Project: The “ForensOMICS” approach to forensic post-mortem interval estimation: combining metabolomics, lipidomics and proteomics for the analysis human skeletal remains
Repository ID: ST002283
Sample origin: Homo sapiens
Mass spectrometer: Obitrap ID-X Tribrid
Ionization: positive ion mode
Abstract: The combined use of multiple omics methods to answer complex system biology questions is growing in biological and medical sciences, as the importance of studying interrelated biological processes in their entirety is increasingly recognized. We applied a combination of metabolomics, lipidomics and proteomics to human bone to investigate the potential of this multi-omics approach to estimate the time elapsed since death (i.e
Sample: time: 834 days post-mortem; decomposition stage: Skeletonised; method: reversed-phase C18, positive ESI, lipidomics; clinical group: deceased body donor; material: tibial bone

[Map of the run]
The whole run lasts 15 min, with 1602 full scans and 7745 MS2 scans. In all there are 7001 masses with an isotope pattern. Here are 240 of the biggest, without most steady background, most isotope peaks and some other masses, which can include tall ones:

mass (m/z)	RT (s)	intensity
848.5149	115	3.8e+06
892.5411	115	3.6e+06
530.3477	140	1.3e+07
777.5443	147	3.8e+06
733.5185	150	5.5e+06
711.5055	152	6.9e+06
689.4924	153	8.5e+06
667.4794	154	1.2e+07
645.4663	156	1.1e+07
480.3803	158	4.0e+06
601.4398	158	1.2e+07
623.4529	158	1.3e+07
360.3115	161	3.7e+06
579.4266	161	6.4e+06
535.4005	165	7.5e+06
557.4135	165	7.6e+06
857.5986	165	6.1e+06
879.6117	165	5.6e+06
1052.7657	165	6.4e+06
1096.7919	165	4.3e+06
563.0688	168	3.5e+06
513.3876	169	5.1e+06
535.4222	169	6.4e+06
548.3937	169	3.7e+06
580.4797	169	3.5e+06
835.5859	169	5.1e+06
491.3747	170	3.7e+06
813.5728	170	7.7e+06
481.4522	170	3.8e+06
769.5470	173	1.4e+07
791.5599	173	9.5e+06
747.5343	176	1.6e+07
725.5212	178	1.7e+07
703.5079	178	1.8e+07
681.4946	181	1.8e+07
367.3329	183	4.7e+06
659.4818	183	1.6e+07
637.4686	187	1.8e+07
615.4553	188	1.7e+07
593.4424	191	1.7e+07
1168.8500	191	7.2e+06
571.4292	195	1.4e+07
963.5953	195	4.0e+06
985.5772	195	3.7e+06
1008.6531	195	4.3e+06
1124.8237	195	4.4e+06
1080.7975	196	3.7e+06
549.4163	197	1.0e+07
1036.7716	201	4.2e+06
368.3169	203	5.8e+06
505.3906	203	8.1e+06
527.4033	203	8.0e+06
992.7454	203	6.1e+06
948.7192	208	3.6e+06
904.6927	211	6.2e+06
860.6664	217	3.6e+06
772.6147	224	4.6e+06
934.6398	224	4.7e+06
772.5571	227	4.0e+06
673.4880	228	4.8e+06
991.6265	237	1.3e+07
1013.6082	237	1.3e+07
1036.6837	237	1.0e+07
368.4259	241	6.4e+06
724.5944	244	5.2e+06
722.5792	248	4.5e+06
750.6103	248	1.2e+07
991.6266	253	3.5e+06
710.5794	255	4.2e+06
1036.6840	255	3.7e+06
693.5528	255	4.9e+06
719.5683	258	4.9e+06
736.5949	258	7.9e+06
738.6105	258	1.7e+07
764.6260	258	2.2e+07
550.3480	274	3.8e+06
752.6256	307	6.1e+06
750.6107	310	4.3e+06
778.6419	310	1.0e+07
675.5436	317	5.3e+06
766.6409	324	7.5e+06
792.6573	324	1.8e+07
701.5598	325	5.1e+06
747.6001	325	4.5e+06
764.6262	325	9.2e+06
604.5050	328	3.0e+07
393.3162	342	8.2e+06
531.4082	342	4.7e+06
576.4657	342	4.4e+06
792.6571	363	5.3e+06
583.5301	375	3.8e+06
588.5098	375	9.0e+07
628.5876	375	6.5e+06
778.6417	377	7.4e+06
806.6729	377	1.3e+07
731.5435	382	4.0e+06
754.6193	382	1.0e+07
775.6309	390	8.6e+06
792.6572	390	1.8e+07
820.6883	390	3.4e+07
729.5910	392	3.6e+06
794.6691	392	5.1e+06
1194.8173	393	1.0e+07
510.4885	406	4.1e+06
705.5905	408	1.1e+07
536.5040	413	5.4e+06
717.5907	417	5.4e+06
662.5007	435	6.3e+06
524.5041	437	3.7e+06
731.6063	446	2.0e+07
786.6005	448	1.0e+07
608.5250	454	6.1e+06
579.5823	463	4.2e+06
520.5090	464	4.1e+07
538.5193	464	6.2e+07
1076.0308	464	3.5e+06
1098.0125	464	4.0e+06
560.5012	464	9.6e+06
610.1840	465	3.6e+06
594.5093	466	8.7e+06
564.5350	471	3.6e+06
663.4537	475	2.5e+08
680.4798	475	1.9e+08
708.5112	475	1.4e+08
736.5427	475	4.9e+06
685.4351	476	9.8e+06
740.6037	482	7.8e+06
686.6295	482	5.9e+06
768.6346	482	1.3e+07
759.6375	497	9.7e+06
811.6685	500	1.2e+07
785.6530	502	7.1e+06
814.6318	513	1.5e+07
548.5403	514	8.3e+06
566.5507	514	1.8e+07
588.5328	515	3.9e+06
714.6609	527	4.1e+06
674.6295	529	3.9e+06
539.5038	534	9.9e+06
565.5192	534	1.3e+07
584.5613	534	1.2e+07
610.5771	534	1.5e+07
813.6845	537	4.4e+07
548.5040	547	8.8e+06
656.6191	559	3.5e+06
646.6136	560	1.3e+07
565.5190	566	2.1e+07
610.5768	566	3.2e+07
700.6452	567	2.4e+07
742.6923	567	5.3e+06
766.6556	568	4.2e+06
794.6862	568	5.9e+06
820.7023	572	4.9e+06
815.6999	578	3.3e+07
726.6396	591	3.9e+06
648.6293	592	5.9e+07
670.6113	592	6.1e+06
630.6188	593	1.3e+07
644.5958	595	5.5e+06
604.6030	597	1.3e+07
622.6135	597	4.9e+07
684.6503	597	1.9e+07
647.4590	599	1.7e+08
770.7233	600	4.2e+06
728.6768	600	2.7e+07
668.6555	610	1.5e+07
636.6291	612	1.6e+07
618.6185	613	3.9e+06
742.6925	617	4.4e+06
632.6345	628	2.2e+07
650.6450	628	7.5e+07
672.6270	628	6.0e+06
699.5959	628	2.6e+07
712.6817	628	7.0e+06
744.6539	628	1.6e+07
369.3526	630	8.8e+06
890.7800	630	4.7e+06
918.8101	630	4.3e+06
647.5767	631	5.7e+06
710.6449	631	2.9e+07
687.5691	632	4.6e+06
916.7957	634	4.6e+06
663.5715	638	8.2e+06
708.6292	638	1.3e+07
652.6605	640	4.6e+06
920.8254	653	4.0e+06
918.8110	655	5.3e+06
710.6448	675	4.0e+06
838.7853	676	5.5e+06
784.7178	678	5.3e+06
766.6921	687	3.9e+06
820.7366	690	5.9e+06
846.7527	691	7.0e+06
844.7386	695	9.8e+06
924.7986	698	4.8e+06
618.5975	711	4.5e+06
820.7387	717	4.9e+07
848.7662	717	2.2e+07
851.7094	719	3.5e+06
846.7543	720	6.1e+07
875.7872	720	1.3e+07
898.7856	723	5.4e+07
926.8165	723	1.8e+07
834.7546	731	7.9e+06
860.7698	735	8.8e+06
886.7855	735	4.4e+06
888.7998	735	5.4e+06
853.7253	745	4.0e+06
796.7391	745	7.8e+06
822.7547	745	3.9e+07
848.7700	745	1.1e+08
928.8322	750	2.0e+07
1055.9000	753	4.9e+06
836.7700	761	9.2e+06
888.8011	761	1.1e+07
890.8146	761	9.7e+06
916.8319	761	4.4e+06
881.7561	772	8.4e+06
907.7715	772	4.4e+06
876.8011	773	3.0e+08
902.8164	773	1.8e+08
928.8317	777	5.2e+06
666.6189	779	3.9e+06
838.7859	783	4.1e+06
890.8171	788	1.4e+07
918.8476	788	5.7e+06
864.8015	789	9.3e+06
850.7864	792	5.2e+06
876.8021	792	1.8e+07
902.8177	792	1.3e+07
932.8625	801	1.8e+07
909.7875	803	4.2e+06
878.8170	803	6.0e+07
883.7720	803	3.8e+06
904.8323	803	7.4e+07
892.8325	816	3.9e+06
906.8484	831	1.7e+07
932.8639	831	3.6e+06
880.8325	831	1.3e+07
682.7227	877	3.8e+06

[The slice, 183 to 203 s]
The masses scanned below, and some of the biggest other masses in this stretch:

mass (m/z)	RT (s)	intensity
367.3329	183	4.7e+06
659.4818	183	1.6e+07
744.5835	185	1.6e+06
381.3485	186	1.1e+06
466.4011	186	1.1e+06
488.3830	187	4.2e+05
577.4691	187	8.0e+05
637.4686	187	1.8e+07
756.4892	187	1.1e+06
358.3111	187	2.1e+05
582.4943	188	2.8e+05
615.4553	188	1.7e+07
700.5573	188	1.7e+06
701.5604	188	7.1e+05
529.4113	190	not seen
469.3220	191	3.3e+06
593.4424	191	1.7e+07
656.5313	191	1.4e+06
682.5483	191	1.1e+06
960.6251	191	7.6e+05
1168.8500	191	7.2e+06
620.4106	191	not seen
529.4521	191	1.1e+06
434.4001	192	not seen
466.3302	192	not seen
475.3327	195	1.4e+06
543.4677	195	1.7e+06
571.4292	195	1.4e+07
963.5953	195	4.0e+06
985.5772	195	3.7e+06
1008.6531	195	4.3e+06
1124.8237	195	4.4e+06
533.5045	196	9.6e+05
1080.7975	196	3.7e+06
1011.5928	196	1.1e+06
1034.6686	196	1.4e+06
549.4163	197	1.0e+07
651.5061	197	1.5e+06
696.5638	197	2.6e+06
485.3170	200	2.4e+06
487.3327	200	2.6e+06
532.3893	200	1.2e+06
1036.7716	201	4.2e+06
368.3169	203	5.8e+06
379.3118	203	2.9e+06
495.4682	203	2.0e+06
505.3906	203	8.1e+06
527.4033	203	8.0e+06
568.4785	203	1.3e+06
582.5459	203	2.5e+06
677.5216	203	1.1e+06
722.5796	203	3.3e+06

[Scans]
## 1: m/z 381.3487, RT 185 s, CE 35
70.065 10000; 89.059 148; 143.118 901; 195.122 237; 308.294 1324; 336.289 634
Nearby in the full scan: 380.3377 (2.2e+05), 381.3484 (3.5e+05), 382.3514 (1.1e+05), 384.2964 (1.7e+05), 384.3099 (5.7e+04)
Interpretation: Formula candidates: C23H45N2O2+, score 0.76. Under C23H45N2O2+: assigned ions: 336.289 C21H38NO2+, 308.294 C20H38NO+, 143.118 C7H15N2O+, 70.065 C4H8N+.

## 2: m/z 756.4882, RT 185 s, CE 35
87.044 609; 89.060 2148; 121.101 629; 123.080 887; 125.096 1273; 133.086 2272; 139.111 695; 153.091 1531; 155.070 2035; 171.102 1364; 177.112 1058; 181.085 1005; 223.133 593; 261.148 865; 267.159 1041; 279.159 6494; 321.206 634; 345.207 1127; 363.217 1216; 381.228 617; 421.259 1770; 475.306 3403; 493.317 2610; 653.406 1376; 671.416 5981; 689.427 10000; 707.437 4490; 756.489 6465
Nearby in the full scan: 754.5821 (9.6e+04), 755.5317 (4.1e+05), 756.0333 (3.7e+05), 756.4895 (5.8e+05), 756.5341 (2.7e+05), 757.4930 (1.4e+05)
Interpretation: C40H70NO12+; most likely C40H66O12 as [M+NH4]+. No structure assigned.
Annotated peaks: m/z 87.044 C4H7O2+; m/z 89.060 C4H9O2+; m/z 121.101 C9H13+; m/z 123.080 C8H11O+; m/z 125.096 C8H13O+; m/z 139.111 C9H15O+; m/z 153.091 C9H13O2+; m/z 155.070 C8H11O3+; m/z 171.102 C9H15O3+; m/z 177.112 C8H17O4+; m/z 181.085 C10H13O3+; m/z 223.133 C13H19O3+; m/z 261.148 C16H21O3+; m/z 267.159 C15H23O4+; m/z 279.159 C16H23O4+; m/z 321.206 C19H29O4+; m/z 345.207 C21H29O4+; m/z 363.217 C21H31O5+; m/z 381.228 C21H33O6+; m/z 421.259 C24H37O6+; m/z 475.306 C28H43O6+; m/z 493.317 C28H45O7+; m/z 653.406 C39H57O8+; m/z 671.416 C39H59O9+; m/z 689.427 C39H61O10+; m/z 707.437 C39H63O11+; m/z 756.489 precursor

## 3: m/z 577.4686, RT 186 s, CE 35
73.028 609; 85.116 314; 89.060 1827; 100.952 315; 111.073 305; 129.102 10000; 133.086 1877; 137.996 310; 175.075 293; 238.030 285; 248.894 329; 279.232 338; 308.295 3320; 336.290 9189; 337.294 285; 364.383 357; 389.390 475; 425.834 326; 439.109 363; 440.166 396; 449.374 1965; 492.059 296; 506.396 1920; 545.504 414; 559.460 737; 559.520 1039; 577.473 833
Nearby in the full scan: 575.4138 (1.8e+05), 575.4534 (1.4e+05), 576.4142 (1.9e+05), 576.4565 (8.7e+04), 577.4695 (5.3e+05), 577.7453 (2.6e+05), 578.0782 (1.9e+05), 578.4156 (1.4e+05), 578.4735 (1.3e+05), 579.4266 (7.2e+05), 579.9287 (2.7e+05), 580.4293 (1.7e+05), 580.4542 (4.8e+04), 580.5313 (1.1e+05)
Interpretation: Small ions: 129.102 C6H13N2O+, 89.060 C4H9O2+, 73.028 C3H5O2+. Possible markers: 89.060 (polyethylene glycol unit).

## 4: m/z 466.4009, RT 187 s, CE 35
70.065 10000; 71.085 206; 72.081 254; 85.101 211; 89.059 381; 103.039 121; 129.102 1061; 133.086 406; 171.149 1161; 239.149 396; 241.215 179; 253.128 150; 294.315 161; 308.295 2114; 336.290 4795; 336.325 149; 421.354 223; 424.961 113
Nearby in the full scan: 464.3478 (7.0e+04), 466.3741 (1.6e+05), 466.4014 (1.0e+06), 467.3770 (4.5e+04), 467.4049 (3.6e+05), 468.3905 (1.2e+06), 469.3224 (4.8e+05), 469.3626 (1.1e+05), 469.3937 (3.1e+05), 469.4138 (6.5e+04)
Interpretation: Formula candidates: C27H52N3O3+, score 0.73. Top candidate: [M+H]+ of C27H51N3O3. Under C27H52N3O3+: assigned ions: 336.290 C21H38NO2+, 308.295 C20H38NO+, 171.149 C9H19N2O+, 129.102 C6H13N2O+, 70.065 C4H8N+.

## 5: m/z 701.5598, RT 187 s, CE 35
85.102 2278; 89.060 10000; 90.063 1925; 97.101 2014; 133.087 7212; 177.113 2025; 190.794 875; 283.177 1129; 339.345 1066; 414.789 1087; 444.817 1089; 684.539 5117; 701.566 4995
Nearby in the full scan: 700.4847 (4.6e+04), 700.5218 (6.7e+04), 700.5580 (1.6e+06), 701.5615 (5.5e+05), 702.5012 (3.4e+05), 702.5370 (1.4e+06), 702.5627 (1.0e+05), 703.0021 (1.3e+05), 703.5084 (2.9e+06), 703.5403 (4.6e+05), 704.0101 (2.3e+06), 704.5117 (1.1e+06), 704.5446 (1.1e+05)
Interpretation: Ion formula C36H78NO11+; adduct and structure open. What was isolated is the M+1 isotope of that ion.

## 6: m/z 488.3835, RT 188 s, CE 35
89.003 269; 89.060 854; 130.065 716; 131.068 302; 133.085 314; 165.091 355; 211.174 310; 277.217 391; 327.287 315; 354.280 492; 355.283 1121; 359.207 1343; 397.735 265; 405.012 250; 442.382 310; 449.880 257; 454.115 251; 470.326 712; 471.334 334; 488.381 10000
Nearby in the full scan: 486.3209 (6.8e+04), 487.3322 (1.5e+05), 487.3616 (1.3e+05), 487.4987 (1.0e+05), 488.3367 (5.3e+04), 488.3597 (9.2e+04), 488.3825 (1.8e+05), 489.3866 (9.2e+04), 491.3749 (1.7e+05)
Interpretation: Small ions: 130.065 C9H8N+, 89.060 C4H9O2+. Possible markers: 130.065 (indole methylene), 89.060 (polyethylene glycol unit).

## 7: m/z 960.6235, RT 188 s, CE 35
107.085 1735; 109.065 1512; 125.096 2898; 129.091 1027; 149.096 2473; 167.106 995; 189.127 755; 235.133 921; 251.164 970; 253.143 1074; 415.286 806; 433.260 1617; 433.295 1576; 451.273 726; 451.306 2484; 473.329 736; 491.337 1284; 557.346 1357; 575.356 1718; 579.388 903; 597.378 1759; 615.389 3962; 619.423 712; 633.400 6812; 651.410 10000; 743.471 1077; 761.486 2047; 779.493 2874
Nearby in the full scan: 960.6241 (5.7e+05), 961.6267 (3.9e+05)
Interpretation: Small ions: 149.096 C10H13O+, 129.091 C7H13O2+, 125.096 C8H13O+, 109.065 C7H9O+, 107.085 C8H11+.

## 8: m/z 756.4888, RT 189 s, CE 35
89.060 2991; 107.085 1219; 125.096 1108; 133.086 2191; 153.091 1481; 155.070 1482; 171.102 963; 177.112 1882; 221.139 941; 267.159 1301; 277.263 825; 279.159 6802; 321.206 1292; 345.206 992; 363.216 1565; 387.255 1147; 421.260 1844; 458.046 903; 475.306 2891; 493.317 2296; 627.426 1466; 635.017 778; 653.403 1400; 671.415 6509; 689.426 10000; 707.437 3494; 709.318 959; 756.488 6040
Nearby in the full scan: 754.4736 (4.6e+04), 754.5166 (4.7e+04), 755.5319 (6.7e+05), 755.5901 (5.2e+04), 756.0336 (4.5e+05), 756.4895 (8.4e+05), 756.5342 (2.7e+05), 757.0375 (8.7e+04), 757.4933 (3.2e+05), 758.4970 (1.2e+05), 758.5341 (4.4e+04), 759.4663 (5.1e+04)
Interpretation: C40H70NO12+; most likely C40H66O12 as [M+NH4]+. No structure assigned.
Annotated peaks: m/z 89.060 C4H9O2+; m/z 107.085 C8H11+; m/z 125.096 C8H13O+; m/z 153.091 C9H13O2+; m/z 155.070 C8H11O3+; m/z 171.102 C9H15O3+; m/z 177.112 C8H17O4+; m/z 221.139 C10H21O5+; m/z 267.159 C15H23O4+; m/z 279.159 C16H23O4+; m/z 321.206 C19H29O4+; m/z 345.206 C21H29O4+; m/z 363.216 C21H31O5+; m/z 387.255 C27H33NO+•; m/z 475.306 C28H43O6+; m/z 493.317 C28H45O7+; m/z 627.426 C38H59O7+; m/z 653.403 C39H57O8+; m/z 671.415 C39H59O9+; m/z 689.426 C39H61O10+; m/z 707.437 C39H63O11+; m/z 756.488 precursor

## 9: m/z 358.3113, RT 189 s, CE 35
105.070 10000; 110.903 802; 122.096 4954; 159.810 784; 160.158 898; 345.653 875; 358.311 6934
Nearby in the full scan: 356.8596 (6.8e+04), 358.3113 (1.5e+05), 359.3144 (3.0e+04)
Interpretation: Ion formula probably C24H40NO+.
Annotated peaks: m/z 105.070 C8H9+; m/z 122.096 C8H12N+; m/z 358.311 precursor

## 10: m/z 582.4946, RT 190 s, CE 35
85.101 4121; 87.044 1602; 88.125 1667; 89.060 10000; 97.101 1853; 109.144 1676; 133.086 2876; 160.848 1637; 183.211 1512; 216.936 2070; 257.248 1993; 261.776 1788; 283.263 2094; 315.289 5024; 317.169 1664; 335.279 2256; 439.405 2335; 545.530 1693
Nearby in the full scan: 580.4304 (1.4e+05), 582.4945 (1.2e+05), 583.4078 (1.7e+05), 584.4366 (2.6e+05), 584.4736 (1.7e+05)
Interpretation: C31H68NO8+; most likely C31H64O8 as [M+NH4]+. No structure assigned.
Annotated peaks: m/z 85.101 C6H13+; m/z 87.044 C4H7O2+; m/z 97.101 C7H13+; m/z 183.211 C13H27+; m/z 257.248 C16H33O2+; m/z 283.263 C18H35O2+; m/z 315.289 C19H39O3+; m/z 335.279 C18H39O5+

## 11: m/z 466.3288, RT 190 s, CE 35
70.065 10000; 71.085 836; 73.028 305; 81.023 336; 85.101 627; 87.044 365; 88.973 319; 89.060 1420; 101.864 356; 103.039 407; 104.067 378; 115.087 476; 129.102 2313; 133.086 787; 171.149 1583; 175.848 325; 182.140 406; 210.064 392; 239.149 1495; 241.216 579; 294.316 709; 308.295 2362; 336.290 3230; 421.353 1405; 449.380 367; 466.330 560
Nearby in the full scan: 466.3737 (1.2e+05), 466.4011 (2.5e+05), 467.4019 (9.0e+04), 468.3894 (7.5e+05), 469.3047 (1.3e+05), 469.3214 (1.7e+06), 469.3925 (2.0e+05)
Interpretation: Probably LPE O-18:1, C23H48NO6P, as [M+H]+. A better scan would help confirm this.
Annotated peaks: m/z 70.065 C4H8N+; m/z 71.085 C5H11+; m/z 85.101 C6H13+; m/z 103.039 C4H7O3+; m/z 241.216 C15H29O2+; m/z 294.316 C20H40N+ (loss of C3H9O6P); m/z 308.295 C20H38NO+; m/z 336.290 C21H38NO2+; m/z 466.330 precursor

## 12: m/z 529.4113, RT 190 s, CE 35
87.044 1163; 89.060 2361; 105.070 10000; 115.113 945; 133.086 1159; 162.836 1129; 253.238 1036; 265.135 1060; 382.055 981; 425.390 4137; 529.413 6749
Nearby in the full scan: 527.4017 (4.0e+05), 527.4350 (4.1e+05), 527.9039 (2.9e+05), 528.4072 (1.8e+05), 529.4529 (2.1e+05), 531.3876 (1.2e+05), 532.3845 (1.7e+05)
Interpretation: Small ions: 105.070 C8H9+, 89.060 C4H9O2+, 87.044 C4H7O2+. Possible markers: 89.060 (polyethylene glycol unit).

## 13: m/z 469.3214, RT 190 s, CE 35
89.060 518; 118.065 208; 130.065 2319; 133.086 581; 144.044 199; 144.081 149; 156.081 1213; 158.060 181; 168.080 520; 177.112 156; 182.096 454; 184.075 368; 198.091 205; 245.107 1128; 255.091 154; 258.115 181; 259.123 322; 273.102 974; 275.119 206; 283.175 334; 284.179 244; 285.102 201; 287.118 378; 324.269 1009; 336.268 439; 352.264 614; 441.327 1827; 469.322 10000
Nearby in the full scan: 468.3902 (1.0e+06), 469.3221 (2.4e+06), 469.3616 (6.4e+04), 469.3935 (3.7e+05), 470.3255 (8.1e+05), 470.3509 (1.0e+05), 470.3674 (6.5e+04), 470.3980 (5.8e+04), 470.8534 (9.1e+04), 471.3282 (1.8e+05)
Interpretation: Precursor loses CO to 441.327. Small ions: 156.081 C11H10N+, 144.081 C10H10N+, 130.065 C9H8N+, 118.065 C8H8N+, 89.060 C4H9O2+. Possible markers: 130.065 (indole methylene), 89.060 (polyethylene glycol unit).

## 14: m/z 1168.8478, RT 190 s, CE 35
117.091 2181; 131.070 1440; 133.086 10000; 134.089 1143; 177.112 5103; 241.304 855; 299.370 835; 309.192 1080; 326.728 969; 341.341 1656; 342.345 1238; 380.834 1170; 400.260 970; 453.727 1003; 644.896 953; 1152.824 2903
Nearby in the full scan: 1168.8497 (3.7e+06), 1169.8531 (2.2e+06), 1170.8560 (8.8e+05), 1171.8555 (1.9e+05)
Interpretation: [M+NH4]+ of C58H118O21; a weak lead is CCCCCCCCCCCCCCCCCCOCCOCCOCCOCCOCCOCCOCCOCCOCCOCCOCCOCCOCCOCCOCCOCCOCCOCCOCCOCCO or something close to it.
Candidates for C58H118O21 [M+NH4]+, with the chance of each: CCCCCCCCCCCCCCCCCCOCCOCCOCCOCCOCCOCCOCCOCCOCCOCCOCCOCCOCCOCCOCCOCCOCCOCCOCCOCCO, p=0.33; something else, p=0.67
Annotated peaks: m/z 117.091 C6H13O2+; m/z 131.070 C6H11O3+; m/z 177.112 C8H17O4+; m/z 309.192 C17H27NO4+•; m/z 341.341 C22H45O2+

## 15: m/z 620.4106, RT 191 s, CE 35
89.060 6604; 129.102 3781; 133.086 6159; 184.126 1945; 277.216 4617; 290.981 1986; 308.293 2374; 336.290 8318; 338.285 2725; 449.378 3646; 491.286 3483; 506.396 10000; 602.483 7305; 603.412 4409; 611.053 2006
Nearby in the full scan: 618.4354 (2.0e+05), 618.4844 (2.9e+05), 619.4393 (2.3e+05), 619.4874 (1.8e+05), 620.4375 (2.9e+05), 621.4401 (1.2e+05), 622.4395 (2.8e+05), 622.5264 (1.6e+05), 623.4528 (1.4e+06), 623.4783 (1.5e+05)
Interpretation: Small ions: 129.102 C6H13N2O+, 89.060 C4H9O2+. Possible markers: 89.060 (polyethylene glycol unit).

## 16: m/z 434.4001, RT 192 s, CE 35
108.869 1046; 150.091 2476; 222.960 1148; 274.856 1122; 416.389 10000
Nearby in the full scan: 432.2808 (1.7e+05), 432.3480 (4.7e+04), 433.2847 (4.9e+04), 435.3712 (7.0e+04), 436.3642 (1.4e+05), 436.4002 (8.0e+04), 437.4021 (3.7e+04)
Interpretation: Ion formula probably C28H52NO2+.
Annotated peaks: m/z 150.091 C9H12NO+; m/z 416.389 C28H50NO+ (loss of H2O)

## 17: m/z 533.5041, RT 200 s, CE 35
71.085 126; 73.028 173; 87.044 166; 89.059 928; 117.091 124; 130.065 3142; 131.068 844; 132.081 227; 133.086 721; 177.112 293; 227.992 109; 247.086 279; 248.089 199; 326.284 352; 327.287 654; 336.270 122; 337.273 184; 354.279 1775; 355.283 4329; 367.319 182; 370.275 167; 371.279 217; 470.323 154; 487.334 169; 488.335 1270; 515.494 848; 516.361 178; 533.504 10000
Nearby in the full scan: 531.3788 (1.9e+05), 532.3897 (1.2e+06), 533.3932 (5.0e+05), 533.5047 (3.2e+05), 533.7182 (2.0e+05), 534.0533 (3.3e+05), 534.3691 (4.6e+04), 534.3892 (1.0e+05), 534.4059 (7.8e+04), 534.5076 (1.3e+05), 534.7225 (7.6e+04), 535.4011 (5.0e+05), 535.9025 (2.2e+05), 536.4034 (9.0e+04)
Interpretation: Ion formula probably C34H65N2O2+. A better scan would help confirm this. The spectrum may be mixed.

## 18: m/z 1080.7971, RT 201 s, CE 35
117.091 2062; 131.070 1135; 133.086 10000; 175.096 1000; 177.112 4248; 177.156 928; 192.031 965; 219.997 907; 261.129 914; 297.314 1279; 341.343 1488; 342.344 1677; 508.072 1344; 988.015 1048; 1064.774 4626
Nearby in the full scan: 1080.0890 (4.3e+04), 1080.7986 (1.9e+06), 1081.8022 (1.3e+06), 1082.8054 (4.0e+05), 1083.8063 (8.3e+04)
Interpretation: [M+NH4]+ of C54H110O19; a weak lead is CCCCCCCCCCCCCCCCCCOCCOCCOCCOCCOCCOCCOCCOCCOCCOCCOCCOCCOCCOCCOCCOCCOCCOCCO or something close to it.
Candidates for C54H110O19 [M+NH4]+, with the chance of each: CCCCCCCCCCCCCCCCCCOCCOCCOCCOCCOCCOCCOCCOCCOCCOCCOCCOCCOCCOCCOCCOCCOCCOCCO, p=0.30; something else, p=0.70
Annotated peaks: m/z 117.091 C6H13O2+; m/z 131.070 C6H11O3+; m/z 175.096 C8H15O4+; m/z 177.112 C8H17O4+; m/z 297.314 C20H41O+

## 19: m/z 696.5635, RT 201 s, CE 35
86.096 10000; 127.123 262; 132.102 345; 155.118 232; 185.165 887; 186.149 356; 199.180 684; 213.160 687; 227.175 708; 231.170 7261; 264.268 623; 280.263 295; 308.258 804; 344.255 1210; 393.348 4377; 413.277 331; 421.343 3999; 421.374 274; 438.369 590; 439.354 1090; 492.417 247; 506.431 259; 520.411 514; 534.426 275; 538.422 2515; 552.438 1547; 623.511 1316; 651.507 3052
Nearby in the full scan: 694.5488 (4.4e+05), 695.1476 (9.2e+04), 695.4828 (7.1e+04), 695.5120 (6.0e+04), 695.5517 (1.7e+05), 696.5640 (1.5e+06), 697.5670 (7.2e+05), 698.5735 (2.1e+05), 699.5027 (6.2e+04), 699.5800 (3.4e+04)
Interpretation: Precursor loses C2H7N to 651.507. Small ions: 86.096 C5H12N+. Possible markers: 86.096 (leucine or isoleucine immonium).

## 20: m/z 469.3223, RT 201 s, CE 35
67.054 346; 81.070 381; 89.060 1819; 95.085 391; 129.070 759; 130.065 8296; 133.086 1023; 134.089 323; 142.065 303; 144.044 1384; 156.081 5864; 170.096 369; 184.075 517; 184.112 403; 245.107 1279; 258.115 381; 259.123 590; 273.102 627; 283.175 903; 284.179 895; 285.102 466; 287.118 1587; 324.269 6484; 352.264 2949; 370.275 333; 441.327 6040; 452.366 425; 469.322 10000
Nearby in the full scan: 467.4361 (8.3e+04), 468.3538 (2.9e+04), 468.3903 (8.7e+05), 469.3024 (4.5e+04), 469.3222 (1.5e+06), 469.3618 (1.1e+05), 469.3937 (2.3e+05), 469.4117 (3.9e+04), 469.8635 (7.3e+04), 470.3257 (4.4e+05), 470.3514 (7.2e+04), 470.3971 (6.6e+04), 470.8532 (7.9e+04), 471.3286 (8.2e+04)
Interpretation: Precursor loses CO to 441.327. Small ions: 156.081 C11H10N+, 130.065 C9H8N+, 129.070 C10H9+, 89.060 C4H9O2+. Possible markers: 130.065 (indole methylene), 89.060 (polyethylene glycol unit).

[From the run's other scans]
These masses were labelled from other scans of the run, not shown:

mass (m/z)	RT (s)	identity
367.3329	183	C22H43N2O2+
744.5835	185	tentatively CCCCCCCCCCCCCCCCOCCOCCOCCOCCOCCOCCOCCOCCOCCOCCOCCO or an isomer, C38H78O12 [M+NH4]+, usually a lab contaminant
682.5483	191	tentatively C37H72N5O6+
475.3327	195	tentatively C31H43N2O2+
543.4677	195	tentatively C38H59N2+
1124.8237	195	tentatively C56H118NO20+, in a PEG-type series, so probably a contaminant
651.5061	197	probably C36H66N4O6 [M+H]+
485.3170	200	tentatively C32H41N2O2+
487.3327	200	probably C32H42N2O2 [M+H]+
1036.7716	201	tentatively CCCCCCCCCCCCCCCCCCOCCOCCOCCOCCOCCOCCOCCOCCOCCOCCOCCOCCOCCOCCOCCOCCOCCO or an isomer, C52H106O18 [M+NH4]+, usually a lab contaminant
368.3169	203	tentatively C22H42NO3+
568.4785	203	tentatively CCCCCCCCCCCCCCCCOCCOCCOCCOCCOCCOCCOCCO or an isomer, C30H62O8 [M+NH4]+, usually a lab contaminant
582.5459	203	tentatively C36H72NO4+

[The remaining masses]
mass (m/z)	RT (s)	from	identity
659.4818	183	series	probably an ethoxylated polymer, one of a series 44.026 Da apart in neutral mass
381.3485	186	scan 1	unlabelled
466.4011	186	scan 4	unlabelled
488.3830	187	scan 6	unlabelled
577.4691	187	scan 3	unlabelled
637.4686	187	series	probably an ethoxylated polymer, one of a series 44.026 Da apart in neutral mass
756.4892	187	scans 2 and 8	probably C40H66O12 [M+NH4]+
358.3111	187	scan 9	tentatively C24H40NO+
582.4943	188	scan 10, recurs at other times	probably C31H64O8 [M+NH4]+ (perhaps background, or a peak's tail)
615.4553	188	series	probably an ethoxylated polymer, one of a series 44.026 Da apart in neutral mass
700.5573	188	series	probably an ethoxylated polymer, one of a series 44.026 Da apart in neutral mass
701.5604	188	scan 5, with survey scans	probably an isotope peak of 700.5573
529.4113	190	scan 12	unlabelled
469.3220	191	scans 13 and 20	unlabelled
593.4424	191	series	probably an ethoxylated polymer, one of a series 44.026 Da apart in neutral mass
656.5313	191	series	probably an ethoxylated polymer, one of a series 44.026 Da apart in neutral mass
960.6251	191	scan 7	unlabelled
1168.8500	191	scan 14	tentatively CCCCCCCCCCCCCCCCCCOCCOCCOCCOCCOCCOCCOCCOCCOCCOCCOCCOCCOCCOCCOCCOCCOCCOCCOCCOCCO or an isomer, C58H118O21 [M+NH4]+, usually a lab contaminant
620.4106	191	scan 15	unlabelled
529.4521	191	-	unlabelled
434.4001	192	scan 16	tentatively C28H52NO2+ (not in the survey scan, so doubtful)
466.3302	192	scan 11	likely LPE O-18:1, C23H48NO6P [M+H]+ (not in the survey scan, so doubtful)
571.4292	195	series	probably an ethoxylated polymer, one of a series 44.026 Da apart in neutral mass
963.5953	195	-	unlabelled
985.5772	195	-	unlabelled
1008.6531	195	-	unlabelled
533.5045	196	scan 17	tentatively C34H65N2O2+ (the spectrum may be mixed)
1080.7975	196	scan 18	tentatively CCCCCCCCCCCCCCCCCCOCCOCCOCCOCCOCCOCCOCCOCCOCCOCCOCCOCCOCCOCCOCCOCCOCCOCCO or an isomer, C54H110O19 [M+NH4]+, usually a lab contaminant
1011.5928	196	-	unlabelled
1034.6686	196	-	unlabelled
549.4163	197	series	probably an ethoxylated polymer, one of a series 44.026 Da apart in neutral mass
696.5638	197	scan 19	unlabelled
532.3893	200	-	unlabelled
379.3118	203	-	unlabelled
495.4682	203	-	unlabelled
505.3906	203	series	probably an ethoxylated polymer, one of a series 44.026 Da apart in neutral mass
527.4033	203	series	probably an ethoxylated polymer, one of a series 44.026 Da apart in neutral mass
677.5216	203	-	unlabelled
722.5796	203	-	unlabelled